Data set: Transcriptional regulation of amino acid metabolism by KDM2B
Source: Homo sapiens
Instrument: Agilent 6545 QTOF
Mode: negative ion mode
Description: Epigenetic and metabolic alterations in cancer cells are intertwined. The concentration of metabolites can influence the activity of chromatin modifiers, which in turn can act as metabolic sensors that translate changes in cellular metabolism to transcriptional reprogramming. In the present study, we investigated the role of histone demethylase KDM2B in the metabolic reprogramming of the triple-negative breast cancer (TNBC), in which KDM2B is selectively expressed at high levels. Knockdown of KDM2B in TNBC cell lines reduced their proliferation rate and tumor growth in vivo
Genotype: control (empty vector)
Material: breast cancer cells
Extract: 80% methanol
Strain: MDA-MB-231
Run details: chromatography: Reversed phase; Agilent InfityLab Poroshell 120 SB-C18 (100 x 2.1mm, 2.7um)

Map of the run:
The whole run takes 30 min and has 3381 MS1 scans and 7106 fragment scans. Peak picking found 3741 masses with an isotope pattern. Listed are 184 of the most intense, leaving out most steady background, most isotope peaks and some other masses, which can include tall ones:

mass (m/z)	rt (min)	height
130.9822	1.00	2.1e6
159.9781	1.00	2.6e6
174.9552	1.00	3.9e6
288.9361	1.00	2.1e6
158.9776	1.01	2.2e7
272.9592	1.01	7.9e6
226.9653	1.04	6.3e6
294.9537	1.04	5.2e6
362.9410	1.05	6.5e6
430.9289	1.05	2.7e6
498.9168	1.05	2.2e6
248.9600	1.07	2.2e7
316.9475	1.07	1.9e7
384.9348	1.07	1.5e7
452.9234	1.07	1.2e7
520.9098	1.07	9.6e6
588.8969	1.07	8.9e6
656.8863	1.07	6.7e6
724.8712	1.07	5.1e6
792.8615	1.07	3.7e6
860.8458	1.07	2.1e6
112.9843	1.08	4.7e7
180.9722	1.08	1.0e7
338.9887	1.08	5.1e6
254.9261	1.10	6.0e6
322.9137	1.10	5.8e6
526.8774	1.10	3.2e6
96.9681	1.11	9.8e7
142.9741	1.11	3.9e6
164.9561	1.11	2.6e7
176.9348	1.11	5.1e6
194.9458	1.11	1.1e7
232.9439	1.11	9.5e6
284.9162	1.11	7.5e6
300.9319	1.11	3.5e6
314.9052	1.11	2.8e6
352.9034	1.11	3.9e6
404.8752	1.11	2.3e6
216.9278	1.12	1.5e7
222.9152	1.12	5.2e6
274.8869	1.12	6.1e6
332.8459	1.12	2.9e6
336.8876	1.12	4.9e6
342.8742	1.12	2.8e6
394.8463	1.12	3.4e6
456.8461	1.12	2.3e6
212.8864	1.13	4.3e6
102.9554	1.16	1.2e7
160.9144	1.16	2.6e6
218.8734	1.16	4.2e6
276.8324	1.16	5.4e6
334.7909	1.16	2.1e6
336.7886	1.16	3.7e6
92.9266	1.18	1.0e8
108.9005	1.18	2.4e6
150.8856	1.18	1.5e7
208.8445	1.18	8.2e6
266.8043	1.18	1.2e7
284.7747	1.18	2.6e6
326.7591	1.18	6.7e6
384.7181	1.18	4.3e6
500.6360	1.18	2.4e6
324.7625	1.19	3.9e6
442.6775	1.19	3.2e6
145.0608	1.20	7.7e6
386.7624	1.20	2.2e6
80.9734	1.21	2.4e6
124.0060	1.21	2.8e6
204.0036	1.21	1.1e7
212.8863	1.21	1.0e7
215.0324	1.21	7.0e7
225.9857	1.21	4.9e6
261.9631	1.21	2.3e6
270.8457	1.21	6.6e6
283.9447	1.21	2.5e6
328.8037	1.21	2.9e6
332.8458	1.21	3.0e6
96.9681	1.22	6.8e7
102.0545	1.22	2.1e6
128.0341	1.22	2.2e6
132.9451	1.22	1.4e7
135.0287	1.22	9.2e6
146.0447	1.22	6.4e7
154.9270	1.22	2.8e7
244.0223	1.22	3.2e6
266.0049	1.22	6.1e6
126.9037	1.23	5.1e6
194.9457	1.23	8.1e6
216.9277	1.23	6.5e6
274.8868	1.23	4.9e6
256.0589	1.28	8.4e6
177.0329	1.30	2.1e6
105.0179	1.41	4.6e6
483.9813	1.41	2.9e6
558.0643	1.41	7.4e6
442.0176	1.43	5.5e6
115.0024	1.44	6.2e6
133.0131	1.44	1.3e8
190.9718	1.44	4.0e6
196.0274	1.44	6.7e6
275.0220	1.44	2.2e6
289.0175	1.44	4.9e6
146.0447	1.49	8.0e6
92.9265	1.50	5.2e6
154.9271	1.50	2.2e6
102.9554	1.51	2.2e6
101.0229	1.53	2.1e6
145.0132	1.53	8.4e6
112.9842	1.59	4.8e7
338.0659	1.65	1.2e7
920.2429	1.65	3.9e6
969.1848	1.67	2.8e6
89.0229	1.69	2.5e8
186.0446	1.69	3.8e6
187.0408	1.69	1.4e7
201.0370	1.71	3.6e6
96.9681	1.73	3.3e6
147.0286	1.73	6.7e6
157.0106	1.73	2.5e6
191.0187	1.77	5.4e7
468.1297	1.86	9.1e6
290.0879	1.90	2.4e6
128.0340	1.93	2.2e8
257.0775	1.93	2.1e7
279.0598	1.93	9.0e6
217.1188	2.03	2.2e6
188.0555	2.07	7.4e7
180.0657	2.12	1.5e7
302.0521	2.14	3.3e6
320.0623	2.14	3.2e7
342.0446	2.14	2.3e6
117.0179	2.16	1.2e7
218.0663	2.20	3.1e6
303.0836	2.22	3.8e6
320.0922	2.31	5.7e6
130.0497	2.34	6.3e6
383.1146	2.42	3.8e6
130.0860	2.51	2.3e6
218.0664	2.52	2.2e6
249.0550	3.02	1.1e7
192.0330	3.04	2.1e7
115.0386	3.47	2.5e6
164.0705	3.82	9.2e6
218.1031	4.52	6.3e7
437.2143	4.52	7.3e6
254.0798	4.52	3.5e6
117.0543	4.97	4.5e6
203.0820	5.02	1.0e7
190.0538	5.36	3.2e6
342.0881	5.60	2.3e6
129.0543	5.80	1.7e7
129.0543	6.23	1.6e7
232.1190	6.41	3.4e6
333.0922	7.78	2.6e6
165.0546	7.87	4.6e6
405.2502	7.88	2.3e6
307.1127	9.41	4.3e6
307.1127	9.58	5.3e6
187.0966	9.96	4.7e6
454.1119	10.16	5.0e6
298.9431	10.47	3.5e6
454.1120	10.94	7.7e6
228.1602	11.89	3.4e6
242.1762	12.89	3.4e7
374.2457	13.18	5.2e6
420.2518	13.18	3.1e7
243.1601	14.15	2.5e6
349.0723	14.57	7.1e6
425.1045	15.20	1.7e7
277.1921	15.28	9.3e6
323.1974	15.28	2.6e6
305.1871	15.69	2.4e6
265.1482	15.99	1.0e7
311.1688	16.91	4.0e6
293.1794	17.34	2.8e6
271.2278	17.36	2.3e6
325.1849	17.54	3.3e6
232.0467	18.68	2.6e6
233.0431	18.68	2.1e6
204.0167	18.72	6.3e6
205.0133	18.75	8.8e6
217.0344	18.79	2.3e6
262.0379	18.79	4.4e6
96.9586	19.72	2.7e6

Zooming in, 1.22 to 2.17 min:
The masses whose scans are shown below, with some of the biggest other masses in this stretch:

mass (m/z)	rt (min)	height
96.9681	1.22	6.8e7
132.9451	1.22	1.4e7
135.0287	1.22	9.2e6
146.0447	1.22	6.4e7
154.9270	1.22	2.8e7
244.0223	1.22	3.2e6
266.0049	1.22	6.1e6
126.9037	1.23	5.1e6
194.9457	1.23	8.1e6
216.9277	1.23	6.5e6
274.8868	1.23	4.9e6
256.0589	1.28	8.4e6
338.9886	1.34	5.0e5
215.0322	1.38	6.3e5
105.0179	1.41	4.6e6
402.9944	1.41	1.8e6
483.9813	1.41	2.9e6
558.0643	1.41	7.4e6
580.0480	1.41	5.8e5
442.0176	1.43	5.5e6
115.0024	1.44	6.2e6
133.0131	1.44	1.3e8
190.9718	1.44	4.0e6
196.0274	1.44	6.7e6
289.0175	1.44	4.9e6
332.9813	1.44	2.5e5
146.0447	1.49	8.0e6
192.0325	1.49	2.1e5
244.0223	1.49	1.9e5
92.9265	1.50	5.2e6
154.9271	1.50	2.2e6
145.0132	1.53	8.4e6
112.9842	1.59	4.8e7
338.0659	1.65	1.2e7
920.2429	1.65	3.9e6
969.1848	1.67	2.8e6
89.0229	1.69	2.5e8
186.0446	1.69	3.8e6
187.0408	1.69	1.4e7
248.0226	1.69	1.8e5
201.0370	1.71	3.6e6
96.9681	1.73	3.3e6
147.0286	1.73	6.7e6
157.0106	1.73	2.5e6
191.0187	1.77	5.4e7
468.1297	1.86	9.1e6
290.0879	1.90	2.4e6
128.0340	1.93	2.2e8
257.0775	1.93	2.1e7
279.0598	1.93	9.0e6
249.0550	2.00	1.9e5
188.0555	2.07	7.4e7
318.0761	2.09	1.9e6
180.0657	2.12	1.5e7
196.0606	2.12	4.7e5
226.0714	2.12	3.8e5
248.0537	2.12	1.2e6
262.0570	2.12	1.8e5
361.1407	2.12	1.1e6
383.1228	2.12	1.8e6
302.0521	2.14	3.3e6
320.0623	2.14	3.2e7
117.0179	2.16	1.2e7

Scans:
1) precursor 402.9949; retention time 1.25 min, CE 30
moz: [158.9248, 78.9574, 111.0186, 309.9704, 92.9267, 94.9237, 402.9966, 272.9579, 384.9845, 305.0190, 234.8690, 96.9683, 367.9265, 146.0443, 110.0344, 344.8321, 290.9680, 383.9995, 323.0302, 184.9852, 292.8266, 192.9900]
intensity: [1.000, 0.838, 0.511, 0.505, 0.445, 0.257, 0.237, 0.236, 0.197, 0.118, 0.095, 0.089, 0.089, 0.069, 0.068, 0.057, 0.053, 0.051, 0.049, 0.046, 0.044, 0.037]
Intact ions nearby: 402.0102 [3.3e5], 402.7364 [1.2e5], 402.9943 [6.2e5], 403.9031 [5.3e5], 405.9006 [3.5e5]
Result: [M-H]- of C9H14N2O12P2, probably Uridine 5'-diphosphate, O=c1ccn(C2OC(COP(=O)(O)OP(=O)(O)O)C(O)C2O)c(=O)[nH]1. Some main peaks are unassigned, so the spectrum may be mixed.

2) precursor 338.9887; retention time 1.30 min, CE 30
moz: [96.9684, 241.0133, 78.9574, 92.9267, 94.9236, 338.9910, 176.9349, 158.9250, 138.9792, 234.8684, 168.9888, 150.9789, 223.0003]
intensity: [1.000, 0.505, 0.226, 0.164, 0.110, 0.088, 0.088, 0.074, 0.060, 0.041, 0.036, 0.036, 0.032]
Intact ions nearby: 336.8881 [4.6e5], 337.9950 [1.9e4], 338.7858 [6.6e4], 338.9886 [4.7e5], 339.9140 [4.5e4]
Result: The ion is C6H13O12P2-. This ion alone may not settle the call.

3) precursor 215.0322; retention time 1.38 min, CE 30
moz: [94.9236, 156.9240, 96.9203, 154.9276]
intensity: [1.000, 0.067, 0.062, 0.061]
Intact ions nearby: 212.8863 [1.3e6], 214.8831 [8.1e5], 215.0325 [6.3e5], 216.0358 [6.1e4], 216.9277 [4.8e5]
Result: Likely inorganic or metal-containing ion. The spectrum may be mixed.

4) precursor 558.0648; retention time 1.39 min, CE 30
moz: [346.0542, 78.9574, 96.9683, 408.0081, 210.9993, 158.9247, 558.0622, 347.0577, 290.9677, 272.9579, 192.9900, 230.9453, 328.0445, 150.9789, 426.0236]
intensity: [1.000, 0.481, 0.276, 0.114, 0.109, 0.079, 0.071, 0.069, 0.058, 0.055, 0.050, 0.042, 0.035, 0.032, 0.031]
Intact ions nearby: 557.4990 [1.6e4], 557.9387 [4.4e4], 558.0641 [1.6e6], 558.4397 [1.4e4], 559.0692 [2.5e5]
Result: Neutral formula C15H23N5O14P2 ([M-H]-); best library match Adenosine 5'-diphosphoribose, SMILES Nc1ncnc2c1ncn2C1OC(COP(=O)(O)OP(=O)(O)OCC2OC(O)C(O)C2O)C(O)C1O. The spectrum does not separate it from Nc1ncnc2c1ncn2C1OC(COP(=O)(O)OP(=O)(O)OCC(O)C(O)C(O)C=O)C(O)C1O. Compound class: Nucleosides, nucleotides, and analogues > Purine nucleotides.
Assigned peaks:
m/z 96.9683 H2O4P-
m/z 150.9789 C3H4O5P-
m/z 210.9993 C5H8O7P-
m/z 558.0622 C15H22N5O14P2- (precursor)

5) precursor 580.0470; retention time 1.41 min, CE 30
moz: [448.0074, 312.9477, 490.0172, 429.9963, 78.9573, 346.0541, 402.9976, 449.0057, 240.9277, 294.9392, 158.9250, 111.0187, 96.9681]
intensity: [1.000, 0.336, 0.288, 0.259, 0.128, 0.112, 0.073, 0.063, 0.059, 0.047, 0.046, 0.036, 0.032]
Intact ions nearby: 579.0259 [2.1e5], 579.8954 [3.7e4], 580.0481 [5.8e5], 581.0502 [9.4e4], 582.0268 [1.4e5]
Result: Comes out with scan 4, and the two masses fit one molecule, C15H23N5O14P2, as [M-H]- there and [M+Na-2H]- here. That would make the ion C15H21N5NaO14P2-.

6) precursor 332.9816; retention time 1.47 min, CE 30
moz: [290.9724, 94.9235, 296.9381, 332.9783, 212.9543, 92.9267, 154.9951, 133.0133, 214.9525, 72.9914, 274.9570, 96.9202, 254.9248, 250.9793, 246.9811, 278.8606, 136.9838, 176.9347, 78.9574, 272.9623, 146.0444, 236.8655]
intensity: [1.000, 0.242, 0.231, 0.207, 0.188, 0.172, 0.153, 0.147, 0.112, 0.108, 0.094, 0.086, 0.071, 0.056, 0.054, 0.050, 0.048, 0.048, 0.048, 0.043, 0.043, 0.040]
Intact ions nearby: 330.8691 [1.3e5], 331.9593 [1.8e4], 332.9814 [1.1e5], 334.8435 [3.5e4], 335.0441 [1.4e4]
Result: Likely inorganic or metal-containing ion.

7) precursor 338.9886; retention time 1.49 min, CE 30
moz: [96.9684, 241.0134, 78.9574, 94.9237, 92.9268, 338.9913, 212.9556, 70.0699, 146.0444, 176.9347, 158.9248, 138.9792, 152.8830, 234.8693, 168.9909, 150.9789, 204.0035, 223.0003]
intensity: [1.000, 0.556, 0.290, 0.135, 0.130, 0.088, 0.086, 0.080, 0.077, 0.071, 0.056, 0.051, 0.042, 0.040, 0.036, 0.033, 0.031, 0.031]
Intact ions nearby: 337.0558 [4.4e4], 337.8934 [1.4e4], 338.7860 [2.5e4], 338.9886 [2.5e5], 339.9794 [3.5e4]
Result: The ion is C6H13O12P2-. This ion alone may not settle the call.

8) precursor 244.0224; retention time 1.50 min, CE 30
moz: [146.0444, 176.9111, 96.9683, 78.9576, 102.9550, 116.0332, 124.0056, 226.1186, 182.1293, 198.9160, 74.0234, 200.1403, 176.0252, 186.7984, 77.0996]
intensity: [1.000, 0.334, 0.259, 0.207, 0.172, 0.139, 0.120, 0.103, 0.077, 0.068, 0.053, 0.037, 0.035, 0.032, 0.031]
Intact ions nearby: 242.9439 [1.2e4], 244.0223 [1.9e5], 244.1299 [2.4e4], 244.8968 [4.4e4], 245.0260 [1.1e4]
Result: Best ion formula, uncertain: C5H11NO8P-.
Assigned peaks:
m/z 74.0234 C2H4NO2- (loss of C3H7O6P)
m/z 78.9576 O3P- (loss of C5H11NO5)
m/z 96.9683 H2O4P- (loss of C5H9NO4)
m/z 146.0444 C5H8NO4- (loss of H3PO4)

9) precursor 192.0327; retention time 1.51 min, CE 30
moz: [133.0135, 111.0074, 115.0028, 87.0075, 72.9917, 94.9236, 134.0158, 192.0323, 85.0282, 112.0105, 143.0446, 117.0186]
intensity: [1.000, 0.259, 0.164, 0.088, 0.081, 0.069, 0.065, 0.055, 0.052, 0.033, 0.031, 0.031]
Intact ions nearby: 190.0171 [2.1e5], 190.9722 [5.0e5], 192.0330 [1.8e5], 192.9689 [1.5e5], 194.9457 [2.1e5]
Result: Unassigned.

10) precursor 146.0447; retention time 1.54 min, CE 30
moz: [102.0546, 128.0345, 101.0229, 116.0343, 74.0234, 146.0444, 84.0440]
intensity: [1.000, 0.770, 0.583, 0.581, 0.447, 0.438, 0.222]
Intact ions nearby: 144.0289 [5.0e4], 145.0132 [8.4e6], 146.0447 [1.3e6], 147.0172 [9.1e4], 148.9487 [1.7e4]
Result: Ion C5H8NO4-, likely [M-H]- of C5H9NO4; structure open.
Possible structures for C5H9NO4 [M-H]- (probability):
glutamic acid, NC(CCC(=O)O)C(=O)O: 0.15
other: 0.85
Assigned peaks:
m/z 74.0234 C2H4NO2- (loss of C3H4O2)
m/z 84.0440 C4H6NO- (loss of CH2O3)
m/z 101.0229 C4H5O3- (loss of CH3NO)
m/z 102.0546 C4H8NO2- (loss of CO2)
m/z 116.0343 C4H6NO3- (loss of CH2O)
m/z 128.0345 C5H6NO3- (loss of H2O)
m/z 146.0444 C5H8NO4- (precursor)

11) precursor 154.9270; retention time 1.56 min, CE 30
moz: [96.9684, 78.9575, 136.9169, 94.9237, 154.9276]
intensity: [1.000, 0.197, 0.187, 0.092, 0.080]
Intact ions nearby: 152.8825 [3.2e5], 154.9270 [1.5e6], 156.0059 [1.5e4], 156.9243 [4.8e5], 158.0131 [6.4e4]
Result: Likely inorganic or metal-containing ion.

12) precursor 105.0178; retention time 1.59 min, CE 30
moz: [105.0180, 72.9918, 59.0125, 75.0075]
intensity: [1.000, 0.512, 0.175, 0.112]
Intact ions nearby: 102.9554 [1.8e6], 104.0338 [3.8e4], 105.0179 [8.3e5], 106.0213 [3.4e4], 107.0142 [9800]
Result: Best ion formula, uncertain: C3H5O4-.
Assigned peaks:
m/z 59.0125 C2H3O2- (loss of CH2O2)
m/z 72.9918 C2HO3- (loss of CH4O)
m/z 75.0075 C2H3O3- (loss of CH2O)
m/z 105.0180 C3H5O4- (precursor)

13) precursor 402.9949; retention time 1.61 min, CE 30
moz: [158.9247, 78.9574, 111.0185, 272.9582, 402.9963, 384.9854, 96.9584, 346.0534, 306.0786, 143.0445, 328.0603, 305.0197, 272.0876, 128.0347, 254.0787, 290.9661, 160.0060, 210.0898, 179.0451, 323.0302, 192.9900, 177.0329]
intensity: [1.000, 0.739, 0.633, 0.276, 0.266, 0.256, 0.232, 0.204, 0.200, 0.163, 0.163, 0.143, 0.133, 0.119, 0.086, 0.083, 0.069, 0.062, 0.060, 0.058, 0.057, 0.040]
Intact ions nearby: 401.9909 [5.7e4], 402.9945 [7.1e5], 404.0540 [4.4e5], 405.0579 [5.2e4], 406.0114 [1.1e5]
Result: [M-H]- of C9H14N2O12P2; best candidate, uncertain: Uridine 5'-diphosphate, O=c1ccn(C2OC(COP(=O)(O)OP(=O)(O)O)C(O)C2O)c(=O)[nH]1. Some main peaks are unassigned, so the spectrum may be mixed.

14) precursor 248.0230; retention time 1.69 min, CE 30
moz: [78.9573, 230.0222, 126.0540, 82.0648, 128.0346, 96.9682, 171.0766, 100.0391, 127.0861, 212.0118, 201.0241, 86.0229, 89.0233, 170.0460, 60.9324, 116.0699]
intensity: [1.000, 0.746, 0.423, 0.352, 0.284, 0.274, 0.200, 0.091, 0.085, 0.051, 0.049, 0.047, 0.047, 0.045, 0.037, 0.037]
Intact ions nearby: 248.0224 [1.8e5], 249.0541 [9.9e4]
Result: Unassigned.

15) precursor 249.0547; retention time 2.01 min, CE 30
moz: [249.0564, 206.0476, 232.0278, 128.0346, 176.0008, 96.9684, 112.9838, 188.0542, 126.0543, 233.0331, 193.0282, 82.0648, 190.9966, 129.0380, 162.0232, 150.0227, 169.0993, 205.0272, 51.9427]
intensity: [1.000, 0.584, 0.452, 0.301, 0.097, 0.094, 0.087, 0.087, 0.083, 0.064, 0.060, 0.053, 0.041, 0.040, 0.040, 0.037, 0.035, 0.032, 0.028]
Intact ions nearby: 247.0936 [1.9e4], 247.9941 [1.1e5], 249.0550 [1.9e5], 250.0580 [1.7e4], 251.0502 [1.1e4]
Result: Mass differences fit HNCO to 206.0476.

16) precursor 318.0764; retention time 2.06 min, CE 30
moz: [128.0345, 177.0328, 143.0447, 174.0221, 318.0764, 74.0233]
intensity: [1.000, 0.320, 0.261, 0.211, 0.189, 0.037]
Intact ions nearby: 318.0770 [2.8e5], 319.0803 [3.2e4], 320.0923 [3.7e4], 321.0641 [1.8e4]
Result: The ion is C11H16N3O6S-. Likely class: Carboxylic acids and derivatives.
Assigned peaks:
m/z 128.0345 C5H6NO3- (loss of C6H10N2O3S)
m/z 143.0447 C5H7N2O3- (loss of C6H9NO3S)
m/z 174.0221 C6H8NO3S- (loss of C5H8N2O3)
m/z 177.0328 C5H9N2O3S- (loss of C6H7NO3)
m/z 318.0764 C11H16N3O6S- (precursor)

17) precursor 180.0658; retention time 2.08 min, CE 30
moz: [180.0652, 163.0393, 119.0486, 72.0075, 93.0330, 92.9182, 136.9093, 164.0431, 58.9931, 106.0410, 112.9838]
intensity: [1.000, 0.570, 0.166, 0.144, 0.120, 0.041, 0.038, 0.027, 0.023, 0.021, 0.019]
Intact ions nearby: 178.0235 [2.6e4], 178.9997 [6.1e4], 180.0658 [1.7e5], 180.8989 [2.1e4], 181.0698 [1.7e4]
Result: Level 2: Tyrosine | C9H11NO3 | [M-H]- | NC(Cc1ccc(O)cc1)C(=O)O. Compound class: Carboxylic acids and derivatives.
Assigned peaks:
m/z 93.0330 C6H5O- (piece *c1ccc(O)cc1)
m/z 119.0486 C8H7O- (loss of CH3NO2)
m/z 163.0393 C9H7O3- (loss of NH3)
m/z 180.0652 C9H10NO3- (precursor)

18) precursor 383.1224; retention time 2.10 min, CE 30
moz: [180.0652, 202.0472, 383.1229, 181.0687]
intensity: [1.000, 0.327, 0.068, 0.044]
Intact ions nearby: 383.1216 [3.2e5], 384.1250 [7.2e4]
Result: The ion is C18H20N2NaO6-. This ion alone may not settle the call.
Assigned peaks:
m/z 180.0652 C9H10NO3-
m/z 202.0472 C9H9NNaO3- (loss of C9H11NO3)
m/z 383.1229 C18H20N2NaO6- (precursor)

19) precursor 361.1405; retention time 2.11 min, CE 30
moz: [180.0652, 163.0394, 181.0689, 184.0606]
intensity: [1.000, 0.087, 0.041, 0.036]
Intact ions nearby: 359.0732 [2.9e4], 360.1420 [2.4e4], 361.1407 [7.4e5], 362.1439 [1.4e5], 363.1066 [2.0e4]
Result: The ion is C18H21N2O6-. Likely class: Carboxylic acids and derivatives.
Assigned peaks:
m/z 163.0394 C9H7O3- (loss of C9H14N2O3)
m/z 180.0652 C9H10NO3- (loss of C9H11NO3)

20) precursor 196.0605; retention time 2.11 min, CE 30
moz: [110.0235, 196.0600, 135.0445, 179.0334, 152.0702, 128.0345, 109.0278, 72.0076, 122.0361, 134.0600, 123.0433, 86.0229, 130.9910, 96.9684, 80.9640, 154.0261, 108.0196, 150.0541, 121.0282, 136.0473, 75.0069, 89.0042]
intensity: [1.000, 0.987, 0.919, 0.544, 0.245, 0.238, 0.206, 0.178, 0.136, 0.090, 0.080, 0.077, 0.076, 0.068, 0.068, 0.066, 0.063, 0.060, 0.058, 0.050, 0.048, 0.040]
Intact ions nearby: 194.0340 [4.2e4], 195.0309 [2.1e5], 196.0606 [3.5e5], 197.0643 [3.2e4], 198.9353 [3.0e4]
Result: The ion is C9H10NO4-. Likely class: Carboxylic acids and derivatives.
Assigned peaks:
m/z 72.0076 C2H2NO2- (loss of C7H8O2)
m/z 109.0278 C6H5O2- (loss of C3H5NO2)
m/z 110.0235 C5H4NO2- (loss of C4H6O2)
m/z 121.0282 C7H5O2- (loss of C2H5NO2)
m/z 122.0361 C7H6O2-•
m/z 123.0433 C7H7O2- (loss of C2H3NO2)
m/z 128.0345 C5H6NO3- (loss of C4H4O)
m/z 134.0600 C8H8NO- (loss of CH2O3)
m/z 135.0445 C8H7O2- (loss of CH3NO2)
m/z 150.0541 C8H8NO2- (loss of CH2O2)
m/z 152.0702 C8H10NO2- (loss of CO2)
m/z 179.0334 C9H7O4- (loss of NH3)
m/z 196.0600 C9H10NO4- (precursor)

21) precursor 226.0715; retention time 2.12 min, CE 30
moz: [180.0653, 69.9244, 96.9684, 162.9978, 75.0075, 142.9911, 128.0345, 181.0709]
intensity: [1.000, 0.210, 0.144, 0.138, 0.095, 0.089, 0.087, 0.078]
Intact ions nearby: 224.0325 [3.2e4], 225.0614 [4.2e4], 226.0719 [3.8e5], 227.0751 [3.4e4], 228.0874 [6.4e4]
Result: Elutes with scan 17, and the two masses fit one molecule, C9H11NO3, as [M-H]- there and [M+HCOO]- here. The ion is then C10H12NO5-.
Assigned peaks:
m/z 75.0075 C2H3O3- (loss of C8H9NO2)
m/z 128.0345 C5H6NO3- (loss of C5H6O2)
m/z 180.0653 C9H10NO3- (loss of CH2O2)

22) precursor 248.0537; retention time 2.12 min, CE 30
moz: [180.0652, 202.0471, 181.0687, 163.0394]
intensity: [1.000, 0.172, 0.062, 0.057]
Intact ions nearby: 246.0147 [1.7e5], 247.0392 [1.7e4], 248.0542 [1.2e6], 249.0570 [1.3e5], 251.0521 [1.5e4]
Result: Comes out with scan 17, and the two masses fit one molecule, C9H11NO3, as [M-H]- there and [M-H+HCOONa]- here. The ion is then C10H11NNaO5-.
Assigned peaks:
m/z 163.0394 C9H7O3- (loss of CH4NNaO2)
m/z 180.0652 C9H10NO3- (loss of CHNaO2)
m/z 202.0471 C9H9NNaO3- (loss of CH2O2)

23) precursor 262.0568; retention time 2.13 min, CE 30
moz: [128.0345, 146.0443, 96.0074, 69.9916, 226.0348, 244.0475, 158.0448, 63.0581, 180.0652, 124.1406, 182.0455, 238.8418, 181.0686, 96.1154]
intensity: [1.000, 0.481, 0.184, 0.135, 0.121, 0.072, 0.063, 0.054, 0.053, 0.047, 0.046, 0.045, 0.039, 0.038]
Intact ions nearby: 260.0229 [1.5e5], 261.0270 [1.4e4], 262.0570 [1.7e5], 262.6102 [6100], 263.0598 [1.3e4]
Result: Ion C9H12NO8-, likely [M-H]- of C9H13NO8; structure open. Likely class: Carboxylic acids and derivatives.
Assigned peaks:
m/z 96.0074 C4H2NO2- (loss of C5H10O6)
m/z 128.0345 C5H6NO3- (loss of C4H6O5)
m/z 146.0443 C5H8NO4- (loss of C4H4O4)
m/z 158.0448 C6H8NO4- (loss of C3H4O4)
m/z 226.0348 C9H8NO6- (loss of 2 H2O)

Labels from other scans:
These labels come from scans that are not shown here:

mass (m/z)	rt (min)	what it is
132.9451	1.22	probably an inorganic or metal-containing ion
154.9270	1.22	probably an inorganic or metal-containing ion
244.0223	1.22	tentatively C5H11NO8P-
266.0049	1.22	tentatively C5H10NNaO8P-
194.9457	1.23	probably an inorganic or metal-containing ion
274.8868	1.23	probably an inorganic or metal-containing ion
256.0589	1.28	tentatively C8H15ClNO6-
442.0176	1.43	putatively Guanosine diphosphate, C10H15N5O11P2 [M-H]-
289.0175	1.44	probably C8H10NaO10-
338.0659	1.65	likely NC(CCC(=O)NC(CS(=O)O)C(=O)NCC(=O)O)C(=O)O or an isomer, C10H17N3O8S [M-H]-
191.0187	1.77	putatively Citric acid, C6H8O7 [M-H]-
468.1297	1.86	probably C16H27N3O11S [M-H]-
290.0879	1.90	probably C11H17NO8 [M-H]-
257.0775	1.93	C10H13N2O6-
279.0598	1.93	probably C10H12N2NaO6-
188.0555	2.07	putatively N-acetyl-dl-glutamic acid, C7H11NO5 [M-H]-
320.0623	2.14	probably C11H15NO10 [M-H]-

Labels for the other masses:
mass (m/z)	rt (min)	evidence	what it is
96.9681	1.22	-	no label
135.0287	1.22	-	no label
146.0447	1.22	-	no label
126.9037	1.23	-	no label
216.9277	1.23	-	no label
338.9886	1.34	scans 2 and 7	probably C6H13O12P2-
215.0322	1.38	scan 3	probably an inorganic or metal-containing ion
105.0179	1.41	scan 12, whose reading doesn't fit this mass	no label
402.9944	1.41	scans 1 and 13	likely Uridine 5'-diphosphate, C9H14N2O12P2 [M-H]- (the spectrum may be mixed)
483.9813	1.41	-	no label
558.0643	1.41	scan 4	putatively Adenosine 5'-diphosphoribose or an isomer, C15H23N5O14P2 [M-H]-
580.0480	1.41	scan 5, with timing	probably [M+Na-2H]- of the molecule that gives 558.0643 (putatively Adenosine 5'-diphosphoribose or an isomer)
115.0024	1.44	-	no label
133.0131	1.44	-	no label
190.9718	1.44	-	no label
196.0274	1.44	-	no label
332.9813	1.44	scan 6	probably an inorganic or metal-containing ion
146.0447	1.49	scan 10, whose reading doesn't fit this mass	no label
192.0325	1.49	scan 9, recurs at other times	no label (perhaps background, or a peak's tail)
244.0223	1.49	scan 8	tentatively C5H11NO8P-
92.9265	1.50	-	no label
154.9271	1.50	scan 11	probably an inorganic or metal-containing ion
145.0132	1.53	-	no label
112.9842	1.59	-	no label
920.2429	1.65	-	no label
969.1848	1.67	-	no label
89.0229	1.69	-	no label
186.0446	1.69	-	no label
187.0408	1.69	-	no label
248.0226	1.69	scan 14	no label
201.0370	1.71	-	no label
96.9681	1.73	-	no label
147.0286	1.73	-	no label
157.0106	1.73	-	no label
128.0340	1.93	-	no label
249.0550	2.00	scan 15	no label
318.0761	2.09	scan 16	C11H16N3O6S-
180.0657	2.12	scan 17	putatively Tyrosine, C9H11NO3 [M-H]-
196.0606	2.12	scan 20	C9H10NO4-
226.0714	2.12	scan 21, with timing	probably [M+HCOO]- of the molecule that gives 180.0657 (putatively Tyrosine)
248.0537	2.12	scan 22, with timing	probably [M-H+HCOONa]- of the molecule that gives 180.0657 (putatively Tyrosine)
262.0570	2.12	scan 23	probably C9H13NO8 [M-H]-
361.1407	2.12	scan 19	C18H21N2O6-
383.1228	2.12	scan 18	probably C18H20N2NaO6-
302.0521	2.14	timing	probably [M-H-H2O]- of the molecule that gives 320.0623 (C11H15NO10)
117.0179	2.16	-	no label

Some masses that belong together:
- At 1.41 min, 2 masses probably come from one molecule, putatively Adenosine 5'-diphosphoribose or an isomer (C15H23N5O14P2): 558.0643 [M-H]- and 580.0480 [M+Na-2H]-.
- At 2.12 min, 3 masses probably come from one molecule, putatively Tyrosine (C9H11NO3): 180.0657 [M-H]-, 226.0714 [M+HCOO]- and 248.0537 [M-H+HCOONa]-.
- At 2.14 min, 2 masses probably come from one molecule, C11H15NO10: 320.0623 [M-H]- and 302.0521 [M-H-H2O]-.